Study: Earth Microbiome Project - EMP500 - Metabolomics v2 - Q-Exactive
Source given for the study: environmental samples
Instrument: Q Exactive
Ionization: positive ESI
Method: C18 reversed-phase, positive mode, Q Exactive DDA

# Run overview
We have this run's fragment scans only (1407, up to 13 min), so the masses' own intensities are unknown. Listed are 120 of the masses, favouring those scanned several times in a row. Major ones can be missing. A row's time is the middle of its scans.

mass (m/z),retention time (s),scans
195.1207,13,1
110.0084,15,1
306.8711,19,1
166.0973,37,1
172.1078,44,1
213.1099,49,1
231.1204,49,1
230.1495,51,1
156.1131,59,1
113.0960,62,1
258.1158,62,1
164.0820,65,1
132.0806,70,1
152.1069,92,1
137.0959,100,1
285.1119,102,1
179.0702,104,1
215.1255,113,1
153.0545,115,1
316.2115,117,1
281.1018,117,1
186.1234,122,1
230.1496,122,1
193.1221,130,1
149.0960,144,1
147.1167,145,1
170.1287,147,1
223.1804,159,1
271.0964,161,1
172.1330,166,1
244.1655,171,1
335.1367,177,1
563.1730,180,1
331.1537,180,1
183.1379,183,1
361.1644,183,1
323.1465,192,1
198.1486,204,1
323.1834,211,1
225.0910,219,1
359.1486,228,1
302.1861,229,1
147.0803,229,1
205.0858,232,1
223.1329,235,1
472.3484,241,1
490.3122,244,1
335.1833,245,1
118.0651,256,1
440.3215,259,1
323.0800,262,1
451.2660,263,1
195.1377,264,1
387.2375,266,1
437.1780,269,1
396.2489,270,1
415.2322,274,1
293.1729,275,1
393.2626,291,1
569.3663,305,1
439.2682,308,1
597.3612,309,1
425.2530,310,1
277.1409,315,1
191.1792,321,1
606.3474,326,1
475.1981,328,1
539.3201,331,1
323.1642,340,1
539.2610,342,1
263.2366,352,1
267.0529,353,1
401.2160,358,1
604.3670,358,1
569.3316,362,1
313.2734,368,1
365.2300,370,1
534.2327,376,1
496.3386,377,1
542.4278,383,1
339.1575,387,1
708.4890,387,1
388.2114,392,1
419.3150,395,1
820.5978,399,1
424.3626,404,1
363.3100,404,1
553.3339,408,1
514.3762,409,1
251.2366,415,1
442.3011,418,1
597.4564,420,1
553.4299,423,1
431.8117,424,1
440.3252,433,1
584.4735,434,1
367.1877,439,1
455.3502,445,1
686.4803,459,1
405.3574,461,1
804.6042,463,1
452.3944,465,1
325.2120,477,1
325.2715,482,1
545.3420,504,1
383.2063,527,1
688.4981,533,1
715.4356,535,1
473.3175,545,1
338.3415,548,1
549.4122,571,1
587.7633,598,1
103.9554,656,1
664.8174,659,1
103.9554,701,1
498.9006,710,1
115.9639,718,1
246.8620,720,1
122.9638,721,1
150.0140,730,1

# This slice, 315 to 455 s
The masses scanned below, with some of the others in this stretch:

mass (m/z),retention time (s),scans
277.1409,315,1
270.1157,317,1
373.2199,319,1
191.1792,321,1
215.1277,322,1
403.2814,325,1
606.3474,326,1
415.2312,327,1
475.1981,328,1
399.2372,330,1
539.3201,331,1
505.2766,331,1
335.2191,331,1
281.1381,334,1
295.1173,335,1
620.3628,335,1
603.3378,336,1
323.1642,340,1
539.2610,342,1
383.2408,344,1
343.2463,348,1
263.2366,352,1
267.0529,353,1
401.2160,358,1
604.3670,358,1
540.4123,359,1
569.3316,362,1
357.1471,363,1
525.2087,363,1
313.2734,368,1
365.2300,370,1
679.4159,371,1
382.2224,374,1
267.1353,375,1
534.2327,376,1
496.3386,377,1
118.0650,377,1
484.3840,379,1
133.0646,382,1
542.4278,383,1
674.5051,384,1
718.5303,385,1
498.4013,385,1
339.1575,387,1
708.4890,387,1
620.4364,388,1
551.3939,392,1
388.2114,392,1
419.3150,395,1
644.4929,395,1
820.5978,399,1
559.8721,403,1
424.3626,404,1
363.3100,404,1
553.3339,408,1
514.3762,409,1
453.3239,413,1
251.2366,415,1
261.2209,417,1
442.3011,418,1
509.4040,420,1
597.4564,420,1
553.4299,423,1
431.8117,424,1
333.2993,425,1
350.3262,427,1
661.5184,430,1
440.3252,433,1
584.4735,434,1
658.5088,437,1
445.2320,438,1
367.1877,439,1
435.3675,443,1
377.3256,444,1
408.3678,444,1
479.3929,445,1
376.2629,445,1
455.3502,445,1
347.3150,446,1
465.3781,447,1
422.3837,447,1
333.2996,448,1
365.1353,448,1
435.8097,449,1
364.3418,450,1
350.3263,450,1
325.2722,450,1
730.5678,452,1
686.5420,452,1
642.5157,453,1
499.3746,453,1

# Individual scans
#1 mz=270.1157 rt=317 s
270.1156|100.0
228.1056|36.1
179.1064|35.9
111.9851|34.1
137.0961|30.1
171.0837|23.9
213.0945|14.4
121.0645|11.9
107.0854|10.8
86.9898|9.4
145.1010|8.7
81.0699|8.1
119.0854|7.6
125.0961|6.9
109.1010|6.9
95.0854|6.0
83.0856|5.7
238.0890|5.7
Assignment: C13H20NO3S+; most likely C13H19NO3S as [M+H]+. No structure assigned.
Peak formulas, by exact mass: 81.0699 C6H9+ | 83.0856 C6H11+ | 86.9898 C3H3OS+ | 95.0854 C7H11+ | 107.0854 C8H11+ | 109.1010 C8H13+ | 111.9851 C4H2NOS+ | 119.0854 C9H11+ | 121.0645 C8H9O+ | 125.0961 C8H13O+ | 137.0961 C9H13O+ | 145.1010 C11H13+ | 171.0837 C9H15OS+ | 179.1064 C11H15O2+ | 213.0945 C11H17O2S+ | 228.1056 C11H18NO2S+ | 238.0890 C12H16NO2S+ | 270.1156 C13H20NO3S+ precursor
Possible structures for C13H19NO3S [M+H]+ (probability): 3-(methylsulfanylcarbonylamino)adamantane-1-carboxylic acid, CSC(=O)NC12CC3CC(C1)CC(C(=O)O)(C3)C2: 0.43 | something else: 0.57

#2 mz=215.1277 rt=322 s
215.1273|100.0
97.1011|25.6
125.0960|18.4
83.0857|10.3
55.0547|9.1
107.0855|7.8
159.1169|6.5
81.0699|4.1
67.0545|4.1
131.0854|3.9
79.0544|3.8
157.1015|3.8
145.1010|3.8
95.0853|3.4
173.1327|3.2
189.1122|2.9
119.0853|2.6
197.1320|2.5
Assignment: Level 3: related to the [M+H]+ ion of Azelaic acid, O=C(O)CCCCCCCC(=O)O, with +C2H2 (+26.0157 Da). Likely C11H18O4, observed as [M+H]+. The formula is firmer than the structure.
Peak formulas, by exact mass: 55.0547 C4H7+ | 67.0545 C5H7+ | 79.0544 C6H7+ | 81.0699 C6H9+ | 83.0857 C6H11+ | 95.0853 C7H11+ | 97.1011 C7H13+ | 107.0855 C8H11+ | 119.0853 C9H11+ | 125.0960 C8H13O+ | 131.0854 C10H11+ | 189.1122 C9H17O4+ | 215.1273 C11H19O4+ precursor

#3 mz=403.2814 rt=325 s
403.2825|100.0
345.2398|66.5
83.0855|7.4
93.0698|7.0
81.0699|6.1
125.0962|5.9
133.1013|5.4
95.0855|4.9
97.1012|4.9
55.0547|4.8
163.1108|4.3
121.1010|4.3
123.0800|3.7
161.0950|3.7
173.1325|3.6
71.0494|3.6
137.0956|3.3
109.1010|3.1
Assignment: C23H40NaO4+; most likely C23H40O4 as [M+Na]+. No structure assigned.
Peak formulas, by exact mass: 55.0547 C4H7+ | 71.0494 C4H7O+ | 81.0699 C6H9+ | 83.0855 C6H11+ | 93.0698 C7H9+ | 95.0855 C7H11+ | 97.1012 C7H13+ | 109.1010 C8H13+ | 121.1010 C9H13+ | 123.0800 C8H11O+ | 125.0962 C8H13O+ | 133.1013 C10H13+ | 137.0956 C9H13O+ | 161.0950 C11H13O+ | 163.1108 C11H15O+ | 173.1325 C13H17+ | 345.2398 C20H34NaO3+ | 403.2825 C23H40NaO4+ precursor
Possible structures for C23H40O4 [M+Na]+ (probability): CC1(C)OCC(C2(C)CCC3C(C)(CCC4C(C)(C)C(O)CCC34C)O2)O1: 0.17 | CC1CCC2C3(C)COC(C)(C)OC3CCC2(C)C12CCC(C)(CCO)O2 (in silico): 0.05 | something else: 0.78

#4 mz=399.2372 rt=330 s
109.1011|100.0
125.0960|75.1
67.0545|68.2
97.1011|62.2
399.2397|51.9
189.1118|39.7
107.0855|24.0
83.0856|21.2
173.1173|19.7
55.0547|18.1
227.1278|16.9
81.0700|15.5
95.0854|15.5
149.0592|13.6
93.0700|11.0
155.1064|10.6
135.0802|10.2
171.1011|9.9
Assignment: The ion is C21H35O7+.
Peak formulas, by exact mass: 55.0547 C4H7+ | 67.0545 C5H7+ | 81.0700 C6H9+ | 83.0856 C6H11+ | 93.0700 C7H9+ | 95.0854 C7H11+ | 97.1011 C7H13+ | 107.0855 C8H11+ | 109.1011 C8H13+ | 125.0960 C8H13O+ | 135.0802 C9H11O+ | 149.0592 C9H9O2+ | 155.1064 C9H15O2+ | 171.1011 C9H15O3+ | 173.1173 C9H17O3+ | 189.1118 C9H17O4+ | 227.1278 C12H19O4+ | 399.2397 C21H35O7+ precursor

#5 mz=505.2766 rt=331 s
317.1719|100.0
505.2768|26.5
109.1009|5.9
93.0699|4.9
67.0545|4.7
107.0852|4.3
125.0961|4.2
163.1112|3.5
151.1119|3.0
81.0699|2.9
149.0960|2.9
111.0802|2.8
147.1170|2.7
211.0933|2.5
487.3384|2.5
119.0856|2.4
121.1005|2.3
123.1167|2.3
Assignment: C26H42NaO8+; most likely C26H42O8 as [M+Na]+. No structure assigned.
Peak formulas, by exact mass: 67.0545 C5H7+ | 93.0699 C7H9+ | 107.0852 C8H11+ | 109.1009 C8H13+ | 125.0961 C8H13O+ | 317.1719 C17H26NaO4+ | 505.2768 C26H42NaO8+ precursor

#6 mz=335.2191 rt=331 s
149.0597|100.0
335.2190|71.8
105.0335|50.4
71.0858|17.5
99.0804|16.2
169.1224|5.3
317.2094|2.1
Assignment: The ion is C18H32NaO4+. This ion alone may not settle the call.
Peak formulas, by exact mass: 71.0858 C5H11+ | 99.0804 C6H11O+ | 105.0335 C7H5O+ | 149.0597 C9H9O2+ | 169.1224 C10H17O2+ | 335.2190 C18H32NaO4+ precursor

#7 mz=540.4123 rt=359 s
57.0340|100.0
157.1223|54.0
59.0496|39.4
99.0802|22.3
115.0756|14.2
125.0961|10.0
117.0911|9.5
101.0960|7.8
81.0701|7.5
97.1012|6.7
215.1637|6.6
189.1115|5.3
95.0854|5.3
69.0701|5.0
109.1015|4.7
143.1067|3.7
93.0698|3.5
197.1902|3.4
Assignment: C27H58NO9+; most likely C27H54O9 as [M+NH4]+. No structure assigned. Likely class: Organooxygen compounds. This scan alone may not settle the call.
Peak formulas, by exact mass: 57.0340 C3H5O+ | 59.0496 C3H7O+ | 69.0701 C5H9+ | 81.0701 C6H9+ | 95.0854 C7H11+ | 97.1012 C7H13+ | 99.0802 C6H11O+ | 101.0960 C6H13O+ | 109.1015 C8H13+ | 115.0756 C6H11O2+ | 117.0911 C6H13O2+ | 125.0961 C8H13O+ | 157.1223 C9H17O2+ | 189.1115 C9H17O4+ | 215.1637 C12H23O3+
Possible structures for C27H54O9 [M+NH4]+ (probability): C=CCOCC(C)OCC(C)OCC(C)OCC(C)OCC(C)OCC(C)OCC(C)OCC(C)O (in silico): 0.16 | something else: 0.84

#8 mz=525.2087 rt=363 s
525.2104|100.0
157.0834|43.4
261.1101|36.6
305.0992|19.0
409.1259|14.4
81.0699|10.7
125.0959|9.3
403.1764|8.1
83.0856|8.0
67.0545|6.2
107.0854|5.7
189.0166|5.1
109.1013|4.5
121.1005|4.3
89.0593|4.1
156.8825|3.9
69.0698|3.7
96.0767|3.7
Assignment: C27H34NaO9+; most likely C27H34O9 as [M+Na]+. No structure assigned. Likely class: Benzene and substituted derivatives.
Peak formulas, by exact mass: 67.0545 C5H7+ | 69.0698 C5H9+ | 81.0699 C6H9+ | 83.0856 C6H11+ | 89.0593 C4H9O2+ | 107.0854 C8H11+ | 109.1013 C8H13+ | 121.1005 C9H13+ | 125.0959 C8H13O+ | 157.0834 C6H14NaO3+ | 189.0166 C8H6NaO4+ | 261.1101 C13H18NaO4+ | 305.0992 C14H18NaO6+ | 409.1259 C21H22NaO7+ | 525.2104 C27H34NaO9+ precursor

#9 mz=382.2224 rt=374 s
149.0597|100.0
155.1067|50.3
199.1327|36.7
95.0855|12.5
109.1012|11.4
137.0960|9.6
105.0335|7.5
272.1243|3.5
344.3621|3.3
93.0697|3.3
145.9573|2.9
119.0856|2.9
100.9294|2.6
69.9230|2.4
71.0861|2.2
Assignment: C20H32NO6+; most likely C20H28O6 as [M+NH4]+. No structure assigned. Likely class: Benzene and substituted derivatives.
Peak formulas, by exact mass: 95.0855 C7H11+ | 105.0335 C7H5O+ | 109.1012 C8H13+ | 137.0960 C9H13O+ | 149.0597 C9H9O2+ | 155.1067 C9H15O2+ | 199.1327 C11H19O3+

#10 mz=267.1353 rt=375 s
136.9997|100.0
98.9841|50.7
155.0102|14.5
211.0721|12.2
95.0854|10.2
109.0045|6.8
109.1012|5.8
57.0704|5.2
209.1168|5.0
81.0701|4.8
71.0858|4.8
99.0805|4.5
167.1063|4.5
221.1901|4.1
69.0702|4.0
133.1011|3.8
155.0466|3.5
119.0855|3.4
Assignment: C11H24O5P+; most likely C11H23O5P as [M+H]+. No structure assigned. Likely class: Organic phosphonic acids and derivatives.
Peak formulas, by exact mass: 57.0704 C4H9+ | 69.0702 C5H9+ | 71.0858 C5H11+ | 81.0701 C6H9+ | 95.0854 C7H11+ | 98.9841 H4O4P+ | 99.0805 C6H11O+ | 109.0045 C2H6O3P+ | 109.1012 C8H13+ | 136.9997 C3H6O4P+ | 155.0102 C3H8O5P+ | 167.1063 C10H15O2+ | 211.0721 C7H16O5P+

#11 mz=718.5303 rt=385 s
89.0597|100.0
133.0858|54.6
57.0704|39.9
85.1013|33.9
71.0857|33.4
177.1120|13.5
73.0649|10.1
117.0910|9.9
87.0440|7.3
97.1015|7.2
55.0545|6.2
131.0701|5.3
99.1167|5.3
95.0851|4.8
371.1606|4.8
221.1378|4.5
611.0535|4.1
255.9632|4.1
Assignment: C35H76NO13+; most likely C35H72O13 as [M+NH4]+. No structure assigned. Likely class: Organooxygen compounds.
Peak formulas, by exact mass: 55.0545 C4H7+ | 57.0704 C4H9+ | 71.0857 C5H11+ | 73.0649 C4H9O+ | 85.1013 C6H13+ | 87.0440 C4H7O2+ | 89.0597 C4H9O2+ | 95.0851 C7H11+ | 97.1015 C7H13+ | 99.1167 C7H15+ | 117.0910 C6H13O2+ | 131.0701 C6H11O3+ | 133.0858 C6H13O3+ | 177.1120 C8H17O4+ | 221.1378 C10H21O5+
Possible structures for C35H72O13 [M+NH4]+ (probability): CCCCCCCCCCCOCCOCCOCCOCCOCCOCCOCCOCCOCCOCCOCCOCCO: 0.48 | something else: 0.52

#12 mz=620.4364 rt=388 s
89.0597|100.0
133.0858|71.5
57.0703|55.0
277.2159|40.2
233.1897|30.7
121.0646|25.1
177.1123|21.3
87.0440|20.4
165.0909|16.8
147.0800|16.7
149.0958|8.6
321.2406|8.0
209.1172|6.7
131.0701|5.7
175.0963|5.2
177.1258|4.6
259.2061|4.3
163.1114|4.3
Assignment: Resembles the [M+NH4]+ spectrum of Nonoxynol-9 (CCCCCCCCCc1ccc(OCCOCCOCCOCCOCCOCCOCCOCCOCCO)cc1, m/z 634.4525); the precursor differs by -CH2. So [M+NH4]+ of C32H58O10. Probably one CH2 fewer (demethylated form or lower homolog); the site is not known. The formula is firmer than the structure.
Peak formulas, by exact mass: 57.0703 C4H9+ | 87.0440 C4H7O2+ | 89.0597 C4H9O2+ | 121.0646 C8H9O+ | 131.0701 C6H11O3+ | 133.0858 C6H13O3+ | 147.0800 C10H11O+ | 149.0958 C10H13O+ | 163.1114 C11H15O+ | 165.0909 C10H13O2+ | 175.0963 C8H15O4+ | 177.1123 C8H17O4+ | 209.1172 C12H17O3+ | 233.1897 C16H25O+ | 259.2061 C18H27O+ | 277.2159 C18H29O2+

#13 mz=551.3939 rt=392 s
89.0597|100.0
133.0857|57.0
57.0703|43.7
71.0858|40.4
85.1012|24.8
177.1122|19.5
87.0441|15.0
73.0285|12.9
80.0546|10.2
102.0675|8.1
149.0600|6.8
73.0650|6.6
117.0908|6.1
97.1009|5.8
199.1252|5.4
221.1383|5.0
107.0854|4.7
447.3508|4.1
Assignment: Formula candidates: C32H55O7+ 0.87. Under C32H55O7+: assigned ions: 149.0600 C9H9O2+, 117.0908 C6H13O2+, 107.0854 C8H11+, 97.1009 C7H13+, 87.0441 C4H7O2+, 85.1012 C6H13+, 73.0650 C4H9O+, 73.0285 C3H5O2+, 71.0858 C5H11+, 57.0703 C4H9+.

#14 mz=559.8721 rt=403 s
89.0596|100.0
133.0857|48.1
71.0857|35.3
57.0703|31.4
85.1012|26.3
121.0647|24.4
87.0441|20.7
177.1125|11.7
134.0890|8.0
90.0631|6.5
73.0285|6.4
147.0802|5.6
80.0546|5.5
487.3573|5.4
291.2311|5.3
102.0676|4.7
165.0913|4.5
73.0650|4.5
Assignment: Small ions: 133.0857 C6H13O3+, 121.0647 C8H9O+, 89.0596 C4H9O2+, 87.0441 C4H7O2+, 85.1012 C6H13+, 73.0285 C3H5O2+, 71.0857 C5H11+, 57.0703 C4H9+. Commonly read as 133.0857 (polyethylene glycol unit), 89.0596 (polyethylene glycol unit), though other structures fit.

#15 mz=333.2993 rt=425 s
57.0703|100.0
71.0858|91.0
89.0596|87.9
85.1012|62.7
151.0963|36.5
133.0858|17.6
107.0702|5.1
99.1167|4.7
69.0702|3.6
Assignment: The ion is C19H41O4+. Likely class: Organooxygen compounds.
Peak formulas, by exact mass: 57.0703 C4H9+ | 71.0858 C5H11+ | 85.1012 C6H13+ | 99.1167 C7H15+ | 107.0702 C4H11O3+ | 151.0963 C6H15O4+

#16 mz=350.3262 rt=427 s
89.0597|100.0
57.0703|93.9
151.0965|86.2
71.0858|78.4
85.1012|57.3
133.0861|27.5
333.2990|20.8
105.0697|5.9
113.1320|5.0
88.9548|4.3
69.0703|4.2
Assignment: [M+NH4]+ of C19H40O4; a weak lead is 2-[2-(2-tridecoxyethoxy)ethoxy]ethanol, CCCCCCCCCCCCCOCCOCCOCCO or something close to it. Likely class: Organooxygen compounds.
Peak formulas, by exact mass: 57.0703 C4H9+ | 69.0703 C5H9+ | 71.0858 C5H11+ | 85.1012 C6H13+ | 105.0697 C8H9+ | 113.1320 C8H17+ | 151.0965 C6H15O4+ | 333.2990 C19H41O4+

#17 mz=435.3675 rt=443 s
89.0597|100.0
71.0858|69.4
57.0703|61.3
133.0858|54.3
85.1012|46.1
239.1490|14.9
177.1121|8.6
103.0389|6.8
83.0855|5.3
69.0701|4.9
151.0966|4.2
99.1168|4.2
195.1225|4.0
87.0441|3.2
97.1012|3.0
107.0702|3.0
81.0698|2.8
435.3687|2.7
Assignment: [M+H]+ of C24H50O6; a weak lead is CCCCCCCCCCCCCCOCCOCCOCCOCCOCCO or something close to it. Likely class: Organooxygen compounds.
Peak formulas, by exact mass: 57.0703 C4H9+ | 69.0701 C5H9+ | 71.0858 C5H11+ | 83.0855 C6H11+ | 85.1012 C6H13+ | 99.1168 C7H15+ | 103.0389 C4H7O3+ | 151.0966 C6H15O4+ | 239.1490 C10H23O6+ | 435.3687 C24H51O6+ precursor

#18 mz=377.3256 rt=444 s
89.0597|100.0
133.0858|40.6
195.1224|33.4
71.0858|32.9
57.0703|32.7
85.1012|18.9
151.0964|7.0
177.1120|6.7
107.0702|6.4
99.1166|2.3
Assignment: [M+H]+ of C21H44O5; a weak lead is 2-[2-[2-(2-tridecoxyethoxy)ethoxy]ethoxy]ethanol, CCCCCCCCCCCCCOCCOCCOCCOCCO or something close to it. Likely class: Organooxygen compounds.
Peak formulas, by exact mass: 57.0703 C4H9+ | 71.0858 C5H11+ | 85.1012 C6H13+ | 107.0702 C4H11O3+ | 151.0964 C6H15O4+ | 195.1224 C8H19O5+

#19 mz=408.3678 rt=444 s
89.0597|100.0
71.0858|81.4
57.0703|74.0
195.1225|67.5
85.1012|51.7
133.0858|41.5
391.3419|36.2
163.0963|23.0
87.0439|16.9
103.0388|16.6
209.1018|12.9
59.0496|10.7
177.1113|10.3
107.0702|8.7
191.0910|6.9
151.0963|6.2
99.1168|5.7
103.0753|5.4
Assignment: [M+NH4]+ of C22H46O5; a weak lead is 2-[2-[2-(2-tetradecoxyethoxy)ethoxy]ethoxy]ethanol, CCCCCCCCCCCCCCOCCOCCOCCOCCO or something close to it. Likely class: Organooxygen compounds.
Peak formulas, by exact mass: 57.0703 C4H9+ | 59.0496 C3H7O+ | 71.0858 C5H11+ | 85.1012 C6H13+ | 87.0439 C4H7O2+ | 99.1168 C7H15+ | 103.0388 C4H7O3+ | 103.0753 C5H11O2+ | 107.0702 C4H11O3+ | 151.0963 C6H15O4+ | 163.0963 C7H15O4+ | 195.1225 C8H19O5+ | 391.3419 C22H47O5+
Possible structures for C22H46O5 [M+NH4]+ (probability): 2-[2-[2-(2-tetradecoxyethoxy)ethoxy]ethoxy]ethanol, CCCCCCCCCCCCCCOCCOCCOCCOCCO: 0.20 | something else: 0.80

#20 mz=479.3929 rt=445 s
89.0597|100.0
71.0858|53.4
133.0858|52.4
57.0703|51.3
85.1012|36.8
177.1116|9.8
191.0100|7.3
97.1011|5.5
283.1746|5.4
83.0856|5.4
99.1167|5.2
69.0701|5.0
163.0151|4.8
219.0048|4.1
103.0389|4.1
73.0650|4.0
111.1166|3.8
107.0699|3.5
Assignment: [M+H]+ of C26H54O7; a weak lead is 3,6,9,12,15,18-Hexaoxadotriacontan-1-ol, CCCCCCCCCCCCCCOCCOCCOCCOCCOCCOCCO or something close to it. Likely class: Organooxygen compounds.
Peak formulas, by exact mass: 57.0703 C4H9+ | 69.0701 C5H9+ | 71.0858 C5H11+ | 83.0856 C6H11+ | 85.1012 C6H13+ | 97.1011 C7H13+ | 99.1167 C7H15+ | 103.0389 C4H7O3+ | 283.1746 C12H27O7+

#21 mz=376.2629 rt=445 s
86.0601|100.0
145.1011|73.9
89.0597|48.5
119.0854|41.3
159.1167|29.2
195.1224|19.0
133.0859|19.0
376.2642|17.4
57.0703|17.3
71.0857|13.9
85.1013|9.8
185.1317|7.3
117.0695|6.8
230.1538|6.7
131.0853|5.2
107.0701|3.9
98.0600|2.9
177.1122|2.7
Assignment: Small ions: 159.1167 C12H15+, 145.1011 C11H13+, 133.0859 C6H13O3+, 131.0853 C10H11+, 119.0854 C9H11+, 117.0695 C9H9+, 89.0597 C4H9O2+, 86.0601 C4H8NO+, 85.1013 C6H13+, 71.0857 C5H11+, 57.0703 C4H9+. Commonly read as 133.0859 (polyethylene glycol unit), 89.0597 (polyethylene glycol unit), though other structures fit.

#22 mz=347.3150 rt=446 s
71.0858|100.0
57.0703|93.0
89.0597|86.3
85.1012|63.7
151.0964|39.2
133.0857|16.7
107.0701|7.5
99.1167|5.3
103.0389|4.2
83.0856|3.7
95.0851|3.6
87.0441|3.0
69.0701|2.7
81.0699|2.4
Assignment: [M+H]+ of C20H42O4; probably 2-[2-(2-tetradecoxyethoxy)ethoxy]ethanol, CCCCCCCCCCCCCCOCCOCCOCCO or a near isomer. Likely class: Organooxygen compounds.
Peak formulas, by exact mass: 57.0703 C4H9+ | 71.0858 C5H11+ | 85.1012 C6H13+ | 99.1167 C7H15+ | 103.0389 C4H7O3+ | 107.0701 C4H11O3+ | 151.0964 C6H15O4+

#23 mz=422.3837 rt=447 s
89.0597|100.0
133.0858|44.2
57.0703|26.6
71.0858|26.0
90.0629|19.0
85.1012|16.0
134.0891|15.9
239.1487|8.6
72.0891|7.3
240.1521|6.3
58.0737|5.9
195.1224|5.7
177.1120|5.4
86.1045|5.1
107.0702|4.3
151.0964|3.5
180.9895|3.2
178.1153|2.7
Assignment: [M+NH4]+ of C23H48O5; a weak lead is 2-[2-[2-(2-pentadecoxyethoxy)ethoxy]ethoxy]ethanol, CCCCCCCCCCCCCCCOCCOCCOCCOCCO or something close to it. Likely class: Organooxygen compounds.
Peak formulas, by exact mass: 57.0703 C4H9+ | 71.0858 C5H11+ | 85.1012 C6H13+ | 107.0702 C4H11O3+ | 195.1224 C8H19O5+

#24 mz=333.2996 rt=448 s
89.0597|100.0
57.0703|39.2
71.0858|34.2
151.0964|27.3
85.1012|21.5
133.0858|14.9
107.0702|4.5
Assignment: [M+H]+ of C19H40O4; a weak lead is 2-[2-(2-tridecoxyethoxy)ethoxy]ethanol, CCCCCCCCCCCCCOCCOCCOCCO or something close to it. Likely class: Organooxygen compounds.
Peak formulas, by exact mass: 57.0703 C4H9+ | 71.0858 C5H11+ | 85.1012 C6H13+ | 107.0702 C4H11O3+ | 151.0964 C6H15O4+

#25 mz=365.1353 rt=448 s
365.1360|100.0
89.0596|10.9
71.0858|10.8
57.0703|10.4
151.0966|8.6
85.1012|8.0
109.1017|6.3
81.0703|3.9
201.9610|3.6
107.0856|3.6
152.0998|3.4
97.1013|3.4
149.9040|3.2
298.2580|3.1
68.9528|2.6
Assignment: Ion formula probably C20H22NaO5+.
Peak formulas, by exact mass: 57.0703 C4H9+ | 71.0858 C5H11+ | 81.0703 C6H9+ | 85.1012 C6H13+ | 97.1013 C7H13+ | 107.0856 C8H11+ | 109.1017 C8H13+ | 151.0966 C6H15O4+ | 365.1360 C20H22NaO5+ precursor

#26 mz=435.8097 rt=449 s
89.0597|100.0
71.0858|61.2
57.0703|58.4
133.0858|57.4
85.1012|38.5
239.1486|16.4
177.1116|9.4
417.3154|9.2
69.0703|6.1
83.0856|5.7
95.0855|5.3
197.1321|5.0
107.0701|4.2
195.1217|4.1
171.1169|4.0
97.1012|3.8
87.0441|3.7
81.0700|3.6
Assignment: Small ions: 133.0858 C6H13O3+, 95.0855 C7H11+, 89.0597 C4H9O2+, 85.1012 C6H13+, 83.0856 C6H11+, 71.0858 C5H11+, 69.0703 C5H9+, 57.0703 C4H9+. Commonly read as 133.0858 (polyethylene glycol unit), 89.0597 (polyethylene glycol unit), though other structures fit.

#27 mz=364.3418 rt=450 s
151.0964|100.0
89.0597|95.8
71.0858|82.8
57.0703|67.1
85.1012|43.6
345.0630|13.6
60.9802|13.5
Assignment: Appears at about the same time as scan 22, and together they fit one molecule, C20H42O4, as [M+H]+ there and [M+NH4]+ here. [M+NH4]+ of C20H42O4; a weak lead is 2-[2-(2-tetradecoxyethoxy)ethoxy]ethanol, CCCCCCCCCCCCCCOCCOCCOCCO or something close to it. Likely class: Organooxygen compounds.
Peak formulas, by exact mass: 57.0703 C4H9+ | 71.0858 C5H11+ | 85.1012 C6H13+ | 151.0964 C6H15O4+

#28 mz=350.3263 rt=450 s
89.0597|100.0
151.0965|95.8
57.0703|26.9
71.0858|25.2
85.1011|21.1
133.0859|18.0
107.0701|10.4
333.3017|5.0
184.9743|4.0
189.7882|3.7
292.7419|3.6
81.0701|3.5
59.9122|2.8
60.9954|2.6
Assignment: Comes out with scan 24, and the two masses fit one molecule, C19H40O4, as [M+H]+ there and [M+NH4]+ here. [M+NH4]+ of C19H40O4; a weak lead is 2-[2-(2-tridecoxyethoxy)ethoxy]ethanol, CCCCCCCCCCCCCOCCOCCOCCO or something close to it. Likely class: Organooxygen compounds.
Peak formulas, by exact mass: 57.0703 C4H9+ | 71.0858 C5H11+ | 85.1011 C6H13+ | 107.0701 C4H11O3+ | 151.0965 C6H15O4+

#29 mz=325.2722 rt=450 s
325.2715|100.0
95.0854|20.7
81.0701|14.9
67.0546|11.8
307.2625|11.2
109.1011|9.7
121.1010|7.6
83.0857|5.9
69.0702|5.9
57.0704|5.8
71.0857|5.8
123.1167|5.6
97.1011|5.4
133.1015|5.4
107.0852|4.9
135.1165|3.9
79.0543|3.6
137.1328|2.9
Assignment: Precursor loses H2O to 307.2625. Small ions: 137.1328 C10H17+, 135.1165 C10H15+, 123.1167 C9H15+, 121.1010 C9H13+, 109.1011 C8H13+, 107.0852 C8H11+, 97.1011 C7H13+, 95.0854 C7H11+, 83.0857 C6H11+, 81.0701 C6H9+, 79.0543 C6H7+, 71.0857 C5H11+, 69.0702 C5H9+, 67.0546 C5H7+, 57.0704 C4H9+.

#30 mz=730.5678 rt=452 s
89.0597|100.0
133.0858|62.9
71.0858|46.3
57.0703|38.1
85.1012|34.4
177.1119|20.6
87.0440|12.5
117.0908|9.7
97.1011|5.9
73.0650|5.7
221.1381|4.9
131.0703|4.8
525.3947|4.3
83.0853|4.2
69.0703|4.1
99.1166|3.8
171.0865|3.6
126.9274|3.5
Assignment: [M+NH4]+ of C37H76O12; a weak lead is CCCCCCCCCCCCCCCOCCOCCOCCOCCOCCOCCOCCOCCOCCOCCOCCO or something close to it. Likely class: Organooxygen compounds.
Peak formulas, by exact mass: 57.0703 C4H9+ | 69.0703 C5H9+ | 71.0858 C5H11+ | 73.0650 C4H9O+ | 83.0853 C6H11+ | 85.1012 C6H13+ | 87.0440 C4H7O2+ | 89.0597 C4H9O2+ | 97.1011 C7H13+ | 117.0908 C6H13O2+ | 131.0703 C6H11O3+ | 133.0858 C6H13O3+ | 177.1119 C8H17O4+ | 221.1381 C10H21O5+
Possible structures for C37H76O12 [M+NH4]+ (probability): CCCCCCCCCCCCCCCOCCOCCOCCOCCOCCOCCOCCOCCOCCOCCOCCO: 0.46 | something else: 0.54

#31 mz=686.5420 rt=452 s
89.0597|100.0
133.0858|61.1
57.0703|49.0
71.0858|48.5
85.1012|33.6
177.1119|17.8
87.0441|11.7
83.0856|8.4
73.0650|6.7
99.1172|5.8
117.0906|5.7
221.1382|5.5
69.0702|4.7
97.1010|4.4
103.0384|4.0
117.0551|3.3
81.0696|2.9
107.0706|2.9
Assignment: [M+NH4]+ of C35H72O11; a weak lead is CCCCCCCCCCCCCCCOCCOCCOCCOCCOCCOCCOCCOCCOCCOCCO or something close to it. Likely class: Organooxygen compounds.
Peak formulas, by exact mass: 57.0703 C4H9+ | 69.0702 C5H9+ | 71.0858 C5H11+ | 73.0650 C4H9O+ | 83.0856 C6H11+ | 85.1012 C6H13+ | 87.0441 C4H7O2+ | 89.0597 C4H9O2+ | 97.1010 C7H13+ | 99.1172 C7H15+ | 103.0384 C4H7O3+ | 117.0906 C6H13O2+ | 133.0858 C6H13O3+ | 177.1119 C8H17O4+ | 221.1382 C10H21O5+
Possible structures for C35H72O11 [M+NH4]+ (probability): CCCCCCCCCCCCCCCOCCOCCOCCOCCOCCOCCOCCOCCOCCOCCO: 0.32 | something else: 0.68

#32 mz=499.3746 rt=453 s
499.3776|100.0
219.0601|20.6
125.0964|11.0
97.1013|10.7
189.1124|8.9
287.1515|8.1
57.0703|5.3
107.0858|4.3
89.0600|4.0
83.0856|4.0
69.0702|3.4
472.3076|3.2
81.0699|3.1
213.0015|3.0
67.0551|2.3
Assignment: Small ions: 125.0964 C8H13O+, 107.0858 C8H11+, 97.1013 C7H13+, 89.0600 C4H9O2+, 83.0856 C6H11+, 81.0699 C6H9+, 69.0702 C5H9+, 57.0703 C4H9+. Commonly read as 89.0600 (polyethylene glycol unit), though other structures fit.

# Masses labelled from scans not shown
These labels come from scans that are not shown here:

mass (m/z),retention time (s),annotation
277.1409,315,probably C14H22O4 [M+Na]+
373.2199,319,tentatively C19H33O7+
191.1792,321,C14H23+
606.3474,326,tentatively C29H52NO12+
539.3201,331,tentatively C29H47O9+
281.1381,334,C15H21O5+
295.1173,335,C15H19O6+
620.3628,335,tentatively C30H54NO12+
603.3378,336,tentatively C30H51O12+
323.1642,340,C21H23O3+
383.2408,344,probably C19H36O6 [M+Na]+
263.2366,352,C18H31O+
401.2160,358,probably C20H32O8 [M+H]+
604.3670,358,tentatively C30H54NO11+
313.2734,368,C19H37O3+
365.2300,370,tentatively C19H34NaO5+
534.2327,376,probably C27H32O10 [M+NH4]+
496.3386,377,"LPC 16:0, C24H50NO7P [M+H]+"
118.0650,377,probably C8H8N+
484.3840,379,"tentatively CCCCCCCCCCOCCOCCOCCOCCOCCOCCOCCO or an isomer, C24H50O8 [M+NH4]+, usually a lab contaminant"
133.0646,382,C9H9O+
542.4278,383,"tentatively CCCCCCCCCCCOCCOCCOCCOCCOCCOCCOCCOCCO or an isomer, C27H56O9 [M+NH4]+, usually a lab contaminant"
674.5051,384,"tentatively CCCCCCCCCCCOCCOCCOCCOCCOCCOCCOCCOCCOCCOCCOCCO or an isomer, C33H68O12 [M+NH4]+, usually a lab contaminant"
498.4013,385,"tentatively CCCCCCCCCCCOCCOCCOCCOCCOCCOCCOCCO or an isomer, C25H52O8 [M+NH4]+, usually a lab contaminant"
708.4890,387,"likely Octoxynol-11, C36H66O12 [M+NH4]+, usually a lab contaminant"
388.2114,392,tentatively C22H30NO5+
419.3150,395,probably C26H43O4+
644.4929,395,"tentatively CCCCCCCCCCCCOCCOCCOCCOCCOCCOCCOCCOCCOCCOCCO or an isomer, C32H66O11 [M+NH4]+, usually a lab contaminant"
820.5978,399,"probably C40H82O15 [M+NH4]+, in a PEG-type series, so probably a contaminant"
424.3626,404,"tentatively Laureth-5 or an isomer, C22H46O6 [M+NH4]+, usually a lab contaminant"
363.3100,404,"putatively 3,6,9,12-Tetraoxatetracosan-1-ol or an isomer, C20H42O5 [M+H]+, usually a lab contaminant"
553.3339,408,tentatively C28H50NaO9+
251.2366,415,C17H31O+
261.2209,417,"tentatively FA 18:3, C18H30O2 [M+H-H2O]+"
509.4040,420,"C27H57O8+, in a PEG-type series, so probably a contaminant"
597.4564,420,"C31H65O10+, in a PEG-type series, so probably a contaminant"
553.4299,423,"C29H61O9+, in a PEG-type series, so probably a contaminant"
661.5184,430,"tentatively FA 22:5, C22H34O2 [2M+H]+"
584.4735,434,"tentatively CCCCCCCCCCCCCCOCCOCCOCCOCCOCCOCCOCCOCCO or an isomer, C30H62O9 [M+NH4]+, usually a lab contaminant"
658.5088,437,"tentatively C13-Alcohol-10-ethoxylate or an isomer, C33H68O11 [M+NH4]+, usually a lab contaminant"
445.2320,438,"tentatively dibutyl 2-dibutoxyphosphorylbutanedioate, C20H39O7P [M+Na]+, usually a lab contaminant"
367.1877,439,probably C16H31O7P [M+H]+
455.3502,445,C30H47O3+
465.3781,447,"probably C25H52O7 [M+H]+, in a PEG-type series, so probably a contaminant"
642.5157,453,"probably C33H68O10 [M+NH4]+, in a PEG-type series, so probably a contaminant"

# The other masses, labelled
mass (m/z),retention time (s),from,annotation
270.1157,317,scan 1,probably C13H19NO3S [M+H]+
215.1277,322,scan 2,probably C11H18O4 [M+H]+
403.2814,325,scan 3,probably C23H40O4 [M+Na]+
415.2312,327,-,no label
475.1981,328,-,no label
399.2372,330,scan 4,C21H35O7+
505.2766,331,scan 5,probably C26H42O8 [M+Na]+
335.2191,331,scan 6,probably C18H32NaO4+
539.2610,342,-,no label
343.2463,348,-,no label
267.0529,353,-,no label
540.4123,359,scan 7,probably C27H54O9 [M+NH4]+
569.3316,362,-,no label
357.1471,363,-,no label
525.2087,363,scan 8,probably C27H34O9 [M+Na]+
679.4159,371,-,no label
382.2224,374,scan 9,probably C20H28O6 [M+NH4]+
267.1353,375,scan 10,probably C11H23O5P [M+H]+
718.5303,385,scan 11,probably C35H72O13 [M+NH4]+
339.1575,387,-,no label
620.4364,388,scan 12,probably C32H58O10 [M+NH4]+
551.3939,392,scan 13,no label
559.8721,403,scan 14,no label
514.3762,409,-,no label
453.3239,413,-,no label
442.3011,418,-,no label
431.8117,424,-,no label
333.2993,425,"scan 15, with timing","probably [M+H]+ of the molecule that gives 350.3262 (tentatively 2-[2-(2-tridecoxyethoxy)ethoxy]ethanol or an isomer), usually a lab contaminant"
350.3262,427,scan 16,"tentatively 2-[2-(2-tridecoxyethoxy)ethoxy]ethanol or an isomer, C19H40O4 [M+NH4]+, usually a lab contaminant"
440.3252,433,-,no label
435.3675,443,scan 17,"tentatively CCCCCCCCCCCCCCOCCOCCOCCOCCOCCO or an isomer, C24H50O6 [M+H]+, usually a lab contaminant"
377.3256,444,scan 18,"tentatively 2-[2-[2-(2-tridecoxyethoxy)ethoxy]ethoxy]ethanol or an isomer, C21H44O5 [M+H]+, usually a lab contaminant"
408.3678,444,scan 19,"tentatively 2-[2-[2-(2-tetradecoxyethoxy)ethoxy]ethoxy]ethanol or an isomer, C22H46O5 [M+NH4]+, usually a lab contaminant"
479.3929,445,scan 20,"tentatively 3,6,9,12,15,18-Hexaoxadotriacontan-1-ol or an isomer, C26H54O7 [M+H]+, usually a lab contaminant"
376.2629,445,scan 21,no label
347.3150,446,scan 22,"likely 2-[2-(2-tetradecoxyethoxy)ethoxy]ethanol or an isomer, C20H42O4 [M+H]+, usually a lab contaminant"
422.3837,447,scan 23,"tentatively 2-[2-[2-(2-pentadecoxyethoxy)ethoxy]ethoxy]ethanol or an isomer, C23H48O5 [M+NH4]+, usually a lab contaminant"
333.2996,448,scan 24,"tentatively 2-[2-(2-tridecoxyethoxy)ethoxy]ethanol or an isomer, C19H40O4 [M+H]+, usually a lab contaminant"
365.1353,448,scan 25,tentatively C20H22NaO5+
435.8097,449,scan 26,no label
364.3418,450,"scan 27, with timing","probably [M+NH4]+ of the molecule that gives 347.3150 (likely 2-[2-(2-tetradecoxyethoxy)ethoxy]ethanol or an isomer), usually a lab contaminant"
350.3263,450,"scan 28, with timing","probably [M+NH4]+ of the molecule that gives 333.2996 (tentatively 2-[2-(2-tridecoxyethoxy)ethoxy]ethanol or an isomer), usually a lab contaminant"
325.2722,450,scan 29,no label
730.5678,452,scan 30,"tentatively CCCCCCCCCCCCCCCOCCOCCOCCOCCOCCOCCOCCOCCOCCOCCOCCO or an isomer, C37H76O12 [M+NH4]+, usually a lab contaminant"
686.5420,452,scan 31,"tentatively CCCCCCCCCCCCCCCOCCOCCOCCOCCOCCOCCOCCOCCOCCOCCO or an isomer, C35H72O11 [M+NH4]+, usually a lab contaminant"
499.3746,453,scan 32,no label

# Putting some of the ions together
- At 427 s, 2 masses probably come from one molecule, tentatively 2-[2-(2-tridecoxyethoxy)ethoxy]ethanol or an isomer (C19H40O4), usually a lab contaminant: 350.3262 [M+NH4]+ and 333.2993 [M+H]+.
- At 446 s, 2 masses probably come from one molecule, likely 2-[2-(2-tetradecoxyethoxy)ethoxy]ethanol or an isomer (C20H42O4), usually a lab contaminant: 347.3150 [M+H]+ and 364.3418 [M+NH4]+.
- At 448 s, 2 masses probably come from one molecule, tentatively 2-[2-(2-tridecoxyethoxy)ethoxy]ethanol or an isomer (C19H40O4), usually a lab contaminant: 333.2996 [M+H]+ and 350.3263 [M+NH4]+.